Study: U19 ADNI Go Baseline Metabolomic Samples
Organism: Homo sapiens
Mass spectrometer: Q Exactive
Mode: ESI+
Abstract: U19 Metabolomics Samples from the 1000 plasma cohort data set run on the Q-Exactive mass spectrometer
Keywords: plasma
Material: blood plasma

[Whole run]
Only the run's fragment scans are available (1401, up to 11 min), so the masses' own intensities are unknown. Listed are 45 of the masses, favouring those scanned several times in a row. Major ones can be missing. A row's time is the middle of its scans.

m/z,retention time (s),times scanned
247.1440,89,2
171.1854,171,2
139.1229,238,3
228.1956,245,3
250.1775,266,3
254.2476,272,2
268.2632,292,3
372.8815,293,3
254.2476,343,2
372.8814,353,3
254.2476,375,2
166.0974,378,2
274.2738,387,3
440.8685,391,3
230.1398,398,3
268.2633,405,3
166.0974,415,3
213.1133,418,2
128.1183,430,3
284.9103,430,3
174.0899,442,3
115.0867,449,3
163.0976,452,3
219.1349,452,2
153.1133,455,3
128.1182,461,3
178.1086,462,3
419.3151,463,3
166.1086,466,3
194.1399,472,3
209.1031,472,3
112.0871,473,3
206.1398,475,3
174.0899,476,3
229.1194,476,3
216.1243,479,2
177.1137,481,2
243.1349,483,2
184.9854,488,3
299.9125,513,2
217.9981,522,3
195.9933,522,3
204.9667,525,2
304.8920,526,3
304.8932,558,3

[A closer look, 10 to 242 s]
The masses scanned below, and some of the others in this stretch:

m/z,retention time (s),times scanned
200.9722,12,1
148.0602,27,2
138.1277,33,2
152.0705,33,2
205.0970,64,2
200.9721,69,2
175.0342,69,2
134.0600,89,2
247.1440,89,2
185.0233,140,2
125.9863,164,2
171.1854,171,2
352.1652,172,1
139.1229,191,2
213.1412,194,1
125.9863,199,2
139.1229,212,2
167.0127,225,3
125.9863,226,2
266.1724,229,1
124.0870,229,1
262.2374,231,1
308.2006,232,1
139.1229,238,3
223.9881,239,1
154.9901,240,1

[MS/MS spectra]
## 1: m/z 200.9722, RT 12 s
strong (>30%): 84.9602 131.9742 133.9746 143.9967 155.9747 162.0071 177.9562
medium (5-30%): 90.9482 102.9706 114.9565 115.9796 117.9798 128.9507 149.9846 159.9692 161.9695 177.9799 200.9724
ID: Likely inorganic or metal-containing ion.

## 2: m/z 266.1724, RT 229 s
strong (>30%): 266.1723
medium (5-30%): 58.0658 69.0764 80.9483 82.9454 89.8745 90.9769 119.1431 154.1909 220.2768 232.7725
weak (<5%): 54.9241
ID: Ion formula C13H25NNaO3+; adduct and structure open. Another ion of the same compound would help confirm this.

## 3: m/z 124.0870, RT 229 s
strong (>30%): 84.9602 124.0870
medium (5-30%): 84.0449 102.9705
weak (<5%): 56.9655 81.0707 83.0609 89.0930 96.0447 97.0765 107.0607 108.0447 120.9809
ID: Ion formula probably C6H10N3+. The call may need more than this one scan.

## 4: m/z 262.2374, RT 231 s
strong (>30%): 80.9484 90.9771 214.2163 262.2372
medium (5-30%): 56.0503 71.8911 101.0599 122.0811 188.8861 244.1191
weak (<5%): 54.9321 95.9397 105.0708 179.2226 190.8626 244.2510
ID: Ion formula probably C14H32NO3+. This scan alone may not settle the call.

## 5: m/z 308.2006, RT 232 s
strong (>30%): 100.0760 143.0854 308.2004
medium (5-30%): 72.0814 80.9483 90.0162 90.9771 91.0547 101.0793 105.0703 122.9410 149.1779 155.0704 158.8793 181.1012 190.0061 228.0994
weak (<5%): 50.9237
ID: Ion formula probably C21H26NO+.
Peak assignments: m/z 308.2004 C21H26NO+ precursor; m/z 181.1012 C14H13+; m/z 143.0854 C11H11+; m/z 105.0703 C8H9+; m/z 100.0760 C5H10NO+; m/z 91.0547 C7H7+; m/z 72.0814 C4H10N+
Possible structures for C21H27NO2 [M+H-H2O]+ (probability): 0.11 1-morpholin-4-yl-2,3-diphenylpentan-3-ol, CCC(O)(c1ccccc1)C(CN1CCOCC1)c1ccccc1; 0.08 Norpropoxyphene, CCC(=O)OC(Cc1ccccc1)(c1ccccc1)C(C)CNC; 0.81 none of these

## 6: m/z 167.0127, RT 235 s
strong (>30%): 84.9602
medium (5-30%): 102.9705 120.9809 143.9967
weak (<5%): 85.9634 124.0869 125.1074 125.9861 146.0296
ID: Likely inorganic or metal-containing ion.

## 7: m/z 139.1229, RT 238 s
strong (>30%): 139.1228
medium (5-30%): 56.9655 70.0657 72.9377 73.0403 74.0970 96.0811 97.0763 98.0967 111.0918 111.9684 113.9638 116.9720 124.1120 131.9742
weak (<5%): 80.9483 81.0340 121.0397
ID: Ion formula probably C8H15N2+. The call may need more than this one scan.

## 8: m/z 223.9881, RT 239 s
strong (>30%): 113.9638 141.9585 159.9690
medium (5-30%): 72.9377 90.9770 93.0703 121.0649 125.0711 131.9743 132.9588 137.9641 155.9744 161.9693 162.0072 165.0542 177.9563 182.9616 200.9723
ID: Likely inorganic or metal-containing ion.

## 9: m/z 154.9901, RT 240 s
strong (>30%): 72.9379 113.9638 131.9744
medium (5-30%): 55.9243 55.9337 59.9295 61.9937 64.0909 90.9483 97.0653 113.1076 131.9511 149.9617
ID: Likely inorganic or metal-containing ion.

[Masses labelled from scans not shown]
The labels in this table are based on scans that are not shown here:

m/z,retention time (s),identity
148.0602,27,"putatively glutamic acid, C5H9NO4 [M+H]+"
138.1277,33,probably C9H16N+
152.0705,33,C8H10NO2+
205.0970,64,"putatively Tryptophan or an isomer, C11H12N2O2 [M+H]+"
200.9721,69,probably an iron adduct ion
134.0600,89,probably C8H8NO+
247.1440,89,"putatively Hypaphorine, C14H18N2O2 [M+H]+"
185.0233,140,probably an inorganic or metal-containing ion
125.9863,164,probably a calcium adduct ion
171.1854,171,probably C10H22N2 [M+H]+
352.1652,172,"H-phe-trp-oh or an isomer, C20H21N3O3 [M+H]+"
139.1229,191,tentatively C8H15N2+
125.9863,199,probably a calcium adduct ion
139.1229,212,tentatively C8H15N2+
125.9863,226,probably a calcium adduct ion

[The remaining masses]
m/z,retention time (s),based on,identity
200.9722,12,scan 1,probably an inorganic or metal-containing ion
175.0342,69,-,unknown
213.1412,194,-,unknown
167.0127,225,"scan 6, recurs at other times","probably an inorganic or metal-containing ion (perhaps background, or a peak's tail)"
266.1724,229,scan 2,probably C13H25NNaO3+
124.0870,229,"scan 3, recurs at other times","tentatively C6H10N3+ (perhaps background, or a peak's tail)"
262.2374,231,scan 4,tentatively C14H32NO3+
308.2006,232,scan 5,tentatively C21H26NO+
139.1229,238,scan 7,tentatively C8H15N2+
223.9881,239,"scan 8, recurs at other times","probably an inorganic or metal-containing ion (perhaps background, or a peak's tail)"
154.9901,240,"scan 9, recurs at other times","probably an inorganic or metal-containing ion (perhaps background, or a peak's tail)"